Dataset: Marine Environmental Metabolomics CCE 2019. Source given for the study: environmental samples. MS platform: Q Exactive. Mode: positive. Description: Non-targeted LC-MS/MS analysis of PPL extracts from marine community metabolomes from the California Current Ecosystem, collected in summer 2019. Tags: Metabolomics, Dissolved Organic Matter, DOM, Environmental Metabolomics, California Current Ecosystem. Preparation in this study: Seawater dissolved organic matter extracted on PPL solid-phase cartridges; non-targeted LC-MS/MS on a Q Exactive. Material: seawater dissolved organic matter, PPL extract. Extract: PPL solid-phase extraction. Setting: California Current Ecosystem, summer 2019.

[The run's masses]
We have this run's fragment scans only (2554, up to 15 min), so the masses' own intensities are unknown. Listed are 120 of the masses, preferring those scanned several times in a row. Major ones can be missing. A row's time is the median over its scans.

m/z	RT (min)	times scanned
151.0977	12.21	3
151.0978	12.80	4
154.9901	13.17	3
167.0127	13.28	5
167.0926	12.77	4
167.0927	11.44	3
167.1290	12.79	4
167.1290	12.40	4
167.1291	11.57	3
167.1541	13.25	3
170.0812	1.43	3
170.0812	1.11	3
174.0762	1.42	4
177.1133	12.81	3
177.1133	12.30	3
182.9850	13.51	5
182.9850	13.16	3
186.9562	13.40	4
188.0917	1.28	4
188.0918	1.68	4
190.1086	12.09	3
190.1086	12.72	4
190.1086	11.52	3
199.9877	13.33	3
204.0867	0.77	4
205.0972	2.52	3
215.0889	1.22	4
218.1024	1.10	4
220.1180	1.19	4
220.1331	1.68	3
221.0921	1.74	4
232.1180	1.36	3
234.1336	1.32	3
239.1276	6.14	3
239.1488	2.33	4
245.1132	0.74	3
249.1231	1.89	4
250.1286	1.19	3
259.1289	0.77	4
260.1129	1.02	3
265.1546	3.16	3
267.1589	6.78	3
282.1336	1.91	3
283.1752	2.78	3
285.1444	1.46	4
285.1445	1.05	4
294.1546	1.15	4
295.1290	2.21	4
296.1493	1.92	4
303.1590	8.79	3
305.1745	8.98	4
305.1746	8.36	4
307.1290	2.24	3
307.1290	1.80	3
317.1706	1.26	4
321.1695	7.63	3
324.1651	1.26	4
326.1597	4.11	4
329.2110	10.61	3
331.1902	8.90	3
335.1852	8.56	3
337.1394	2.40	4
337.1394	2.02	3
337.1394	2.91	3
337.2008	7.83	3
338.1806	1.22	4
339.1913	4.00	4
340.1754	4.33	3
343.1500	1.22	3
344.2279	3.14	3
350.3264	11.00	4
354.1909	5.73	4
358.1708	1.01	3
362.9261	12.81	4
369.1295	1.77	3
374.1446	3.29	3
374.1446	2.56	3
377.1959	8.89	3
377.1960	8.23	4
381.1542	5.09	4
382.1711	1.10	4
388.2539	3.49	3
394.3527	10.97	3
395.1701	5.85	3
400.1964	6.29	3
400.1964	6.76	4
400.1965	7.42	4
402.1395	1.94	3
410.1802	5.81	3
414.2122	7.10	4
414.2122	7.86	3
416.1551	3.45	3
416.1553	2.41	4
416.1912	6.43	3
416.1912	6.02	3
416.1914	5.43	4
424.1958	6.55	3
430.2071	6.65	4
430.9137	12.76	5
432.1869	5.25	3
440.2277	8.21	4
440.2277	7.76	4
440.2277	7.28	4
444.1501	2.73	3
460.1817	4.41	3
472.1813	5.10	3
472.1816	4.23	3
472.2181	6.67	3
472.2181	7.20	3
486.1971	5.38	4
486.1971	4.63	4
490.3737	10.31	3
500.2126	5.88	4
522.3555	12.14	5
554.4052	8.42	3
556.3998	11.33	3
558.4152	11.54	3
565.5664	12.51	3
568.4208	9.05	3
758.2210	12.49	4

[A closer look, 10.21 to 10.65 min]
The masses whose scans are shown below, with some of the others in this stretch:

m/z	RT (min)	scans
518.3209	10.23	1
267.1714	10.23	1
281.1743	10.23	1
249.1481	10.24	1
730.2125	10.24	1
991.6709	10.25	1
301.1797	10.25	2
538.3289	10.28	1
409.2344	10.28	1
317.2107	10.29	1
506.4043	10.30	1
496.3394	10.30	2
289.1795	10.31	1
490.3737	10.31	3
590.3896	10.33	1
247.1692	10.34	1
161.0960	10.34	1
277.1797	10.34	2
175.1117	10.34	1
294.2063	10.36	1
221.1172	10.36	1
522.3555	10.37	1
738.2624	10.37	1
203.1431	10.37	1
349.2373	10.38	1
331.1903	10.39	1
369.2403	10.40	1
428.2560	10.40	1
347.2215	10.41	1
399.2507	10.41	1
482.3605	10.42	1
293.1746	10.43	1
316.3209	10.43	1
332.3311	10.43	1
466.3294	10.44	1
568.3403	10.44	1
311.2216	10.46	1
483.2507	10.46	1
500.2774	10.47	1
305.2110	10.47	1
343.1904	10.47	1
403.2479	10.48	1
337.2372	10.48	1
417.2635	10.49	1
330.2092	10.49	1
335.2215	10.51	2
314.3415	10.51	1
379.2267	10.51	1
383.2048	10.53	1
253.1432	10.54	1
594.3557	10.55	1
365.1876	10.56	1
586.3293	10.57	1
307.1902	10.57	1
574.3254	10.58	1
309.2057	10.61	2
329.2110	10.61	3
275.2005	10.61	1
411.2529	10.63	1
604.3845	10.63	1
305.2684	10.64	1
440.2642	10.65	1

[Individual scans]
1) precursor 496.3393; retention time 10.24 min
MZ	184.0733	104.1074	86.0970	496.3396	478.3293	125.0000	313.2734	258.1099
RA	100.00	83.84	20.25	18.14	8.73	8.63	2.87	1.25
LPC 16:0, C24H50NO7P, [M+H]+; lysophosphatidylcholine by its class-specific fragments.

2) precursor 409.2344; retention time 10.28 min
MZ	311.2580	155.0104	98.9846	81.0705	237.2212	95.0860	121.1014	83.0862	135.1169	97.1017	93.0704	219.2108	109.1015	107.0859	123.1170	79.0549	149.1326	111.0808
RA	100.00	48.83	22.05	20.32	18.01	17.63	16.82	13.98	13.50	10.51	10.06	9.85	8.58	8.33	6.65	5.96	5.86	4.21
The ion is C19H38O7P+. Estimated probability 1.00. Likely class: Glycerophospholipids.

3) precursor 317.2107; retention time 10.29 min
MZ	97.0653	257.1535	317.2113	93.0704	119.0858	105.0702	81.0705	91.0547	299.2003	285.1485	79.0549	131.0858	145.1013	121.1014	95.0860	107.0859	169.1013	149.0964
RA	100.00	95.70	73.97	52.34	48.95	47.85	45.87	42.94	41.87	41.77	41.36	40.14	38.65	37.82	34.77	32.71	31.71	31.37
Likely formula C20H28O3 ([M+H]+, ion C20H29O3+). Estimated probability 0.72.

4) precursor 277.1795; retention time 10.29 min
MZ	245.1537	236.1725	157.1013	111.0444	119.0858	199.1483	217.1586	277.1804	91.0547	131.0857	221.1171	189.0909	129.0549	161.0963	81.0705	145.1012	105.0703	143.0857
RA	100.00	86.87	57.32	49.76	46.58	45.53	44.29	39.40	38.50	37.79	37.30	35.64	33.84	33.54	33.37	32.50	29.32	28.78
The ion is C17H25O3+. Estimated probability 1.00.

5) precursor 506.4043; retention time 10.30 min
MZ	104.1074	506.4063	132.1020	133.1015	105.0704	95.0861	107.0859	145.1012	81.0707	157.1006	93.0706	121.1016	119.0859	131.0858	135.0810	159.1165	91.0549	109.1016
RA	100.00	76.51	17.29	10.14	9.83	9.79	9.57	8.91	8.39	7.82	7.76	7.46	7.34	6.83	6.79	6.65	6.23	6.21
Tentative formulas, best first: C27H56NO7+, score 0.72. Fragments with one fitting formula: 132.1020 C6H14NO2+, 107.0859 C8H11+, 105.0704 C8H9+, 104.1074 C5H14NO+, 95.0861 C7H11+. Often a marker: 104.1074 (choline); isomers are possible.

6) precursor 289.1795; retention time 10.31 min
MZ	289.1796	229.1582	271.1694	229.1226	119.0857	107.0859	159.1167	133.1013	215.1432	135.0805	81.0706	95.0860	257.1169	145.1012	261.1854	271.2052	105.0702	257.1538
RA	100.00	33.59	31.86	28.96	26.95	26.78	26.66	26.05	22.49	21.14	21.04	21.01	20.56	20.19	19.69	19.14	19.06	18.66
The ion is C18H25O3+. Estimated probability 0.98.

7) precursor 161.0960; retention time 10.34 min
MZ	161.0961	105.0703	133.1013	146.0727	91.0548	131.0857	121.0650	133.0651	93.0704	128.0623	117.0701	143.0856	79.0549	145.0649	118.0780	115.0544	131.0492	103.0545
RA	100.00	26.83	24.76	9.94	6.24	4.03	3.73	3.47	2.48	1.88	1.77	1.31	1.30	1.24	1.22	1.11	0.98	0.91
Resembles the [M+H]+ spectrum of 4-Phenyl-3-buten-2-one (CC(=O)C=Cc1ccccc1, m/z 147.0804); the precursor differs by +CH2. That gives C11H12O ([M+H]+). Most simply one more CH2 (methylated form or homolog), position undetermined. Treat the relationship as a lead only.

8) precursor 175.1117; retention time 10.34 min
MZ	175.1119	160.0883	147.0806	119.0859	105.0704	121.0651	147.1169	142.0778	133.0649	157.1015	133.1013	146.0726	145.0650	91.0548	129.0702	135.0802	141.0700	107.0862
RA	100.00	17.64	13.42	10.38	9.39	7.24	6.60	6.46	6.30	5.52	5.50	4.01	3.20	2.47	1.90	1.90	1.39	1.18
The ion is C12H15O+. Estimated probability 1.00.

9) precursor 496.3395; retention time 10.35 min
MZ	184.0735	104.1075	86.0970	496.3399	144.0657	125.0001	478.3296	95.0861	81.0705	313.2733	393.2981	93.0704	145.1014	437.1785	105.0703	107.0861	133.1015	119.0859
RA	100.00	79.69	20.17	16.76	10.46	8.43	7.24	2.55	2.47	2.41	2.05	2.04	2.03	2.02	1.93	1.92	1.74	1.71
lysophosphatidylcholine; LPC 16:0; C24H50NO7P; [M+H]+.

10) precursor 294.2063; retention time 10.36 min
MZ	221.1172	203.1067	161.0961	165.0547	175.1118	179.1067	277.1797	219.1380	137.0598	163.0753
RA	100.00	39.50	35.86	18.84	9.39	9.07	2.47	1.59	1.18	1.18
The ion is C17H28NO3+. Estimated probability 1.00. Likely class: Benzene and substituted derivatives.

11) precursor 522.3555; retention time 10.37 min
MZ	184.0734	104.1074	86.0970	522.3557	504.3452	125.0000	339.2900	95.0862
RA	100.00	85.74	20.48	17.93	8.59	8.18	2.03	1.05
Lipid: LPC 18:1 (C26H52NO7P, [M+H]+).

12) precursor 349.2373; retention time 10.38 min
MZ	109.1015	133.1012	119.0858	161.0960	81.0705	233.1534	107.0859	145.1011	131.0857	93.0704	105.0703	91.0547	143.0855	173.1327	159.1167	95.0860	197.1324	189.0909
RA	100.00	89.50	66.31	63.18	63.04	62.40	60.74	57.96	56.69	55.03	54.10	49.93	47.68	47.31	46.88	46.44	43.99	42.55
The ion is C21H33O4+. Estimated probability 1.00.

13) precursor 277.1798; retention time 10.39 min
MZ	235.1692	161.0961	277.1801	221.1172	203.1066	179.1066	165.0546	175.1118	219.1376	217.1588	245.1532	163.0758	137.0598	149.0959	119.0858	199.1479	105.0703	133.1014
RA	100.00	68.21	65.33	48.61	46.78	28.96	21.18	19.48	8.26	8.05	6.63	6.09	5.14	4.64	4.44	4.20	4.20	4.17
The ion is C17H25O3+. Estimated probability 1.00.

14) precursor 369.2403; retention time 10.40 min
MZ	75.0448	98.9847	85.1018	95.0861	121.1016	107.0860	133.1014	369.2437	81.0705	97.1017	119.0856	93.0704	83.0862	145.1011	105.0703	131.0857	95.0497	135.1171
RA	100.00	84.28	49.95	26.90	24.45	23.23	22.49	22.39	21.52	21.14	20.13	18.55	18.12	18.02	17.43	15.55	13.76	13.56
Likely formula C22H34O3 ([M+Na]+, ion C22H34NaO3+). Another ion of the same compound would help confirm this. Estimated probability 0.74.

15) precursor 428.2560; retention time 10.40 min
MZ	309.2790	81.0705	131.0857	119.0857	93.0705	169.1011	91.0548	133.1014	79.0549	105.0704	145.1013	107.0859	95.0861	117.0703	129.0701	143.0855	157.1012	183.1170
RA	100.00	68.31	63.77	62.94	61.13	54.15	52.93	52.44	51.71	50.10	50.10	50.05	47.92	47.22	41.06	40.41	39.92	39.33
Tentative formulas, best first: C22H39NO5P+, score 0.70. Top candidate: [M+H]+ of C22H38NO5P. Fragments with one fitting formula: 131.0857 C10H11+, 119.0857 C9H11+, 93.0705 C7H9+, 91.0548 C7H7+, 81.0705 C6H9+. Often a marker: 91.0548 (benzyl or tropylium); isomers are possible.

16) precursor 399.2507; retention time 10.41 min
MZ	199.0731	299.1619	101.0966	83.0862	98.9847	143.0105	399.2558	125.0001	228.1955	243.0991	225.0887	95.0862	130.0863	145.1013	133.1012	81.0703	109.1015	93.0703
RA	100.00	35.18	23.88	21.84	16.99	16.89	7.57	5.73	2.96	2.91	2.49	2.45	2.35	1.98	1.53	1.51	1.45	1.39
Tri(butoxyethyl)phosphate, C18H39O7P, [M+H]+, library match (level 2). SMILES CCCCOCCOP(=O)(OCCOCCCC)OCCOCCCC. (Organic acids and derivatives / Organic phosphoric acids and derivatives)

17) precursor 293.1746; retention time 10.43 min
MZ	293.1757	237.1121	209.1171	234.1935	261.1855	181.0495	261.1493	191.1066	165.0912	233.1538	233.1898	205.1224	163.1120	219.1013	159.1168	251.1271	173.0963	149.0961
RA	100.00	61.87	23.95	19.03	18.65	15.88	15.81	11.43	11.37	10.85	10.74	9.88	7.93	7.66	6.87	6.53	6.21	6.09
The ion is C17H25O4+. Estimated probability 0.99.

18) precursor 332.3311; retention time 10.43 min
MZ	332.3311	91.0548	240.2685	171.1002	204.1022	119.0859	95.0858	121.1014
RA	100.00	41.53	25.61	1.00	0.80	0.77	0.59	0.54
[M]+ of C23H42N: Benzyl-dimethyl-tetradecylammonium, CCCCCCCCCCCCCC[N+](C)(C)Cc1ccccc1, or an isomer much like it. Estimated probability 0.98. Likely class: Benzene and substituted derivatives.

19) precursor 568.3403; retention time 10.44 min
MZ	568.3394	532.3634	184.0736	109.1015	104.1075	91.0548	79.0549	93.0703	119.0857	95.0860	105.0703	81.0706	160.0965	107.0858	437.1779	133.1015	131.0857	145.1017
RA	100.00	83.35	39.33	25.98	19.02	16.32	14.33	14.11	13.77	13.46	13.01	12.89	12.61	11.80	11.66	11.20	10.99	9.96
LPC 22:6, C30H50NO7P, [M+H]+; lysophosphatidylcholine by its class-specific fragments. The chain is known only by its carbons and double bonds.

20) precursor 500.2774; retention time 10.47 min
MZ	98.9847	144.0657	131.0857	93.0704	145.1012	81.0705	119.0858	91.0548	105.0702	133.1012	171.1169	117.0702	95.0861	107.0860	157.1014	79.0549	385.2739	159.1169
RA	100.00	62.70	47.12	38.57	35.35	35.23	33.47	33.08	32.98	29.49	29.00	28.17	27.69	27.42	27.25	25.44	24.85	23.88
The ion is C25H43NO7P+. Estimated probability 0.94. Likely class: Glycerophospholipids.

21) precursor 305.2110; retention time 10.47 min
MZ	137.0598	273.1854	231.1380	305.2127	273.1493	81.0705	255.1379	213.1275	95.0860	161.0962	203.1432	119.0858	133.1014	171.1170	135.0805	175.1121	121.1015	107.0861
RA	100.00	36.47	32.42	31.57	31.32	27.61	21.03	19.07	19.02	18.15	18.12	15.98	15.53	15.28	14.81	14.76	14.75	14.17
The ion is C19H29O3+. Estimated probability 1.00.

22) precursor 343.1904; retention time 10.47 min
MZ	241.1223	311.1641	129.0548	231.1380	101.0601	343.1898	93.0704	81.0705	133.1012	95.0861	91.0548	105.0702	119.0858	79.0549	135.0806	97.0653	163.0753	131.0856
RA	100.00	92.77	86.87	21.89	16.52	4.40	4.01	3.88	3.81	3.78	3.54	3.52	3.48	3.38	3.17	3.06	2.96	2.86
Likely formula C21H26O4 ([M+H]+, ion C21H27O4+). Estimated probability 0.94.

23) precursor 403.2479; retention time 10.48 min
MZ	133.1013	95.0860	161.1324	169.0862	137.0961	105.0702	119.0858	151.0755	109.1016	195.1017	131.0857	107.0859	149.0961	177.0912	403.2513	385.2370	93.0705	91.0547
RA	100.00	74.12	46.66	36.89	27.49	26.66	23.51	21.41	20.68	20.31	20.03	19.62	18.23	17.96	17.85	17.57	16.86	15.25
The ion is C24H35O5+. Estimated probability 1.00.

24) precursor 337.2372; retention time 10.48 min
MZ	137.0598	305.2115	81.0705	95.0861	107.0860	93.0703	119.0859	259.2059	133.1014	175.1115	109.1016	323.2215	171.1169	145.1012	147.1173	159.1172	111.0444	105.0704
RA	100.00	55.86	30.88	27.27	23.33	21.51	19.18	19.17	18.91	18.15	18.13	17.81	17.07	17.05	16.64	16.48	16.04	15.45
The ion is C20H33O4+. Estimated probability 1.00.

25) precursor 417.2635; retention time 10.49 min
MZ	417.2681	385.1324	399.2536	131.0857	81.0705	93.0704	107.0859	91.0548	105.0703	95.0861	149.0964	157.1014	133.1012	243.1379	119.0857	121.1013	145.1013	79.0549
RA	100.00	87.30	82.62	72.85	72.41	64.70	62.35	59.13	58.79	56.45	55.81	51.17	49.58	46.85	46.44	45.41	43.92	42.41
Precursor loses H2O to 399.2536. Fragments with one fitting formula: 131.0857 C10H11+, 107.0859 C8H11+, 93.0704 C7H9+, 91.0548 C7H7+, 81.0705 C6H9+. Often a marker: 91.0548 (benzyl or tropylium); isomers are possible.

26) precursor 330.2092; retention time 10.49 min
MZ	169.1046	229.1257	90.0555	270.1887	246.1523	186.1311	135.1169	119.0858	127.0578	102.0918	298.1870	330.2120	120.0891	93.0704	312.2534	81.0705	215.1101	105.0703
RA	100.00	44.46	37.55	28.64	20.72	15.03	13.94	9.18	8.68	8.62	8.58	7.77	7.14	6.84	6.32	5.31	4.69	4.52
Likely formula C17H31NO3S ([M+H]+, ion C17H32NO3S+). Estimated probability 0.91.

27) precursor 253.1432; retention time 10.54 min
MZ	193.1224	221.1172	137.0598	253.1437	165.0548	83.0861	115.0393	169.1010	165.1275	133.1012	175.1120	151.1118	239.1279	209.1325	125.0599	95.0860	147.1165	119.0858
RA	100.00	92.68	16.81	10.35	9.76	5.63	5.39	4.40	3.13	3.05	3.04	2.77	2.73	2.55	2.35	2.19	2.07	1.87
Likely formula C14H20O4 ([M+H]+, ion C14H21O4+). Estimated probability 0.98.
Chance of each structure for C14H20O4 [M+H]+: COC(=O)CCC(=O)C1=C(C)C(=O)CCC1(C)C (in silico), p=9% | COC(=O)C1(C)CC2C(=O)CC1(C)C(=O)C2(C)C, p=7% | none of these, p=84%

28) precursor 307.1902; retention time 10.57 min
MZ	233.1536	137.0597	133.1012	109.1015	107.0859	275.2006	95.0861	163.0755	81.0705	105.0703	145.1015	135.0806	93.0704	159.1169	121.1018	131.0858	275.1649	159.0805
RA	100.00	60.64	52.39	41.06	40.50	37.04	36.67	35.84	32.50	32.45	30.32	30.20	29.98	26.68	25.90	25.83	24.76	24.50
The ion is C18H27O4+. Estimated probability 0.98.

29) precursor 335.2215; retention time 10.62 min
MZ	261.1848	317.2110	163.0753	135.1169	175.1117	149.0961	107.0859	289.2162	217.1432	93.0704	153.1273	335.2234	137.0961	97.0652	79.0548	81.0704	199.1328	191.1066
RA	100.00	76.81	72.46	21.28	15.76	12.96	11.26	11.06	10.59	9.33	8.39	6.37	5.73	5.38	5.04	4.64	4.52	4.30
Likely formula C20H30O4 ([M+H]+, ion C20H31O4+). Estimated probability 0.97.

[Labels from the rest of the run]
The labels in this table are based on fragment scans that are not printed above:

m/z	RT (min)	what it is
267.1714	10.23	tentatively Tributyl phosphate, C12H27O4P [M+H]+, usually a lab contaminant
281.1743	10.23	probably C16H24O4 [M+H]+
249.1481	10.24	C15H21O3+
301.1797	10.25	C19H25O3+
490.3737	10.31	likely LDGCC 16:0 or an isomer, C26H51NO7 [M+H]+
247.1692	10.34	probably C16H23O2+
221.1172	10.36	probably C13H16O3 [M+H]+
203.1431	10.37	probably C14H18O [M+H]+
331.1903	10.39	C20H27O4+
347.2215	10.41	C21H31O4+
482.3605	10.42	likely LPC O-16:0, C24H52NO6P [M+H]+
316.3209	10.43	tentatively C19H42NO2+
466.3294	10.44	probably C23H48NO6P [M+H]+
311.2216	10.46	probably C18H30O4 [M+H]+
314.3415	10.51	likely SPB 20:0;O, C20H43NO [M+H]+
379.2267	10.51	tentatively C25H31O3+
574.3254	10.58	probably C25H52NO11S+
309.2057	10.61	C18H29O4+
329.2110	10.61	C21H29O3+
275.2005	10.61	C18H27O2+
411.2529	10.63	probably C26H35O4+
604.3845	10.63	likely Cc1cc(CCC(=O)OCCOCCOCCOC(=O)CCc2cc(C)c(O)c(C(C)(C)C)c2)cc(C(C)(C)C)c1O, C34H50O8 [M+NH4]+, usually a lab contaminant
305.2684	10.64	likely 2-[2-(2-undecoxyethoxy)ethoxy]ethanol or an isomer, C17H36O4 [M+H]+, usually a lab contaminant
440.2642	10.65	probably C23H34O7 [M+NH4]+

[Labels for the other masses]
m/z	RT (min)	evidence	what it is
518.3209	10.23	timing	probably [M+Na]+ of the molecule that gives 496.3394 (LPC 16:0)
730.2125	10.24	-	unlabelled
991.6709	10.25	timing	probably [2M+H]+ of the molecule that gives 496.3394 (LPC 16:0)
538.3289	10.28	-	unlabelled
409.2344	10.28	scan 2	C19H38O7P+
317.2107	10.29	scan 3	probably C20H28O3 [M+H]+
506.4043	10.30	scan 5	unlabelled
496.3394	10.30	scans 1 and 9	LPC 16:0, C24H50NO7P [M+H]+
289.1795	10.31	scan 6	C18H25O3+
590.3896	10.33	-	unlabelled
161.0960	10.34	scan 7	probably C11H12O [M+H]+
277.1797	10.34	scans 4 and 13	C17H25O3+
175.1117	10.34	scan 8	C12H15O+
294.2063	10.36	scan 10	C17H28NO3+
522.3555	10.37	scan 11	LPC 18:1, C26H52NO7P [M+H]+
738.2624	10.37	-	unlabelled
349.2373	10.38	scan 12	C21H33O4+
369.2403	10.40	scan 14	probably C22H34O3 [M+Na]+
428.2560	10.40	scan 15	unlabelled
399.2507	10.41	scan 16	putatively Tri(butoxyethyl)phosphate, C18H39O7P [M+H]+, usually a lab contaminant
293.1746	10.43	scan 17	C17H25O4+
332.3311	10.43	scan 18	Benzyl-dimethyl-tetradecylammonium or an isomer, C23H42N [M]+, usually a lab contaminant
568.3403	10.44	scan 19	LPC 22:6, C30H50NO7P [M+H]+
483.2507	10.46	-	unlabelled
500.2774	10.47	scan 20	C25H43NO7P+
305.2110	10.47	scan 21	C19H29O3+
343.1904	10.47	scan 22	probably C21H26O4 [M+H]+
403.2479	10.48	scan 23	C24H35O5+
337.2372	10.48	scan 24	C20H33O4+
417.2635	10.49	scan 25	unlabelled
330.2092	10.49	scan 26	probably C17H31NO3S [M+H]+
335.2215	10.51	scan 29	probably C20H30O4 [M+H]+
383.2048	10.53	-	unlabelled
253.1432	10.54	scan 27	probably C14H20O4 [M+H]+
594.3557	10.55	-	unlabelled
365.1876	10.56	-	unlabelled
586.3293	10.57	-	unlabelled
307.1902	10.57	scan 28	C18H27O4+

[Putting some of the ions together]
- At 10.30 min, 3 masses probably come from one molecule, LPC 16:0 (C24H50NO7P): 496.3394 [M+H]+, 518.3209 [M+Na]+ and 991.6709 [2M+H]+.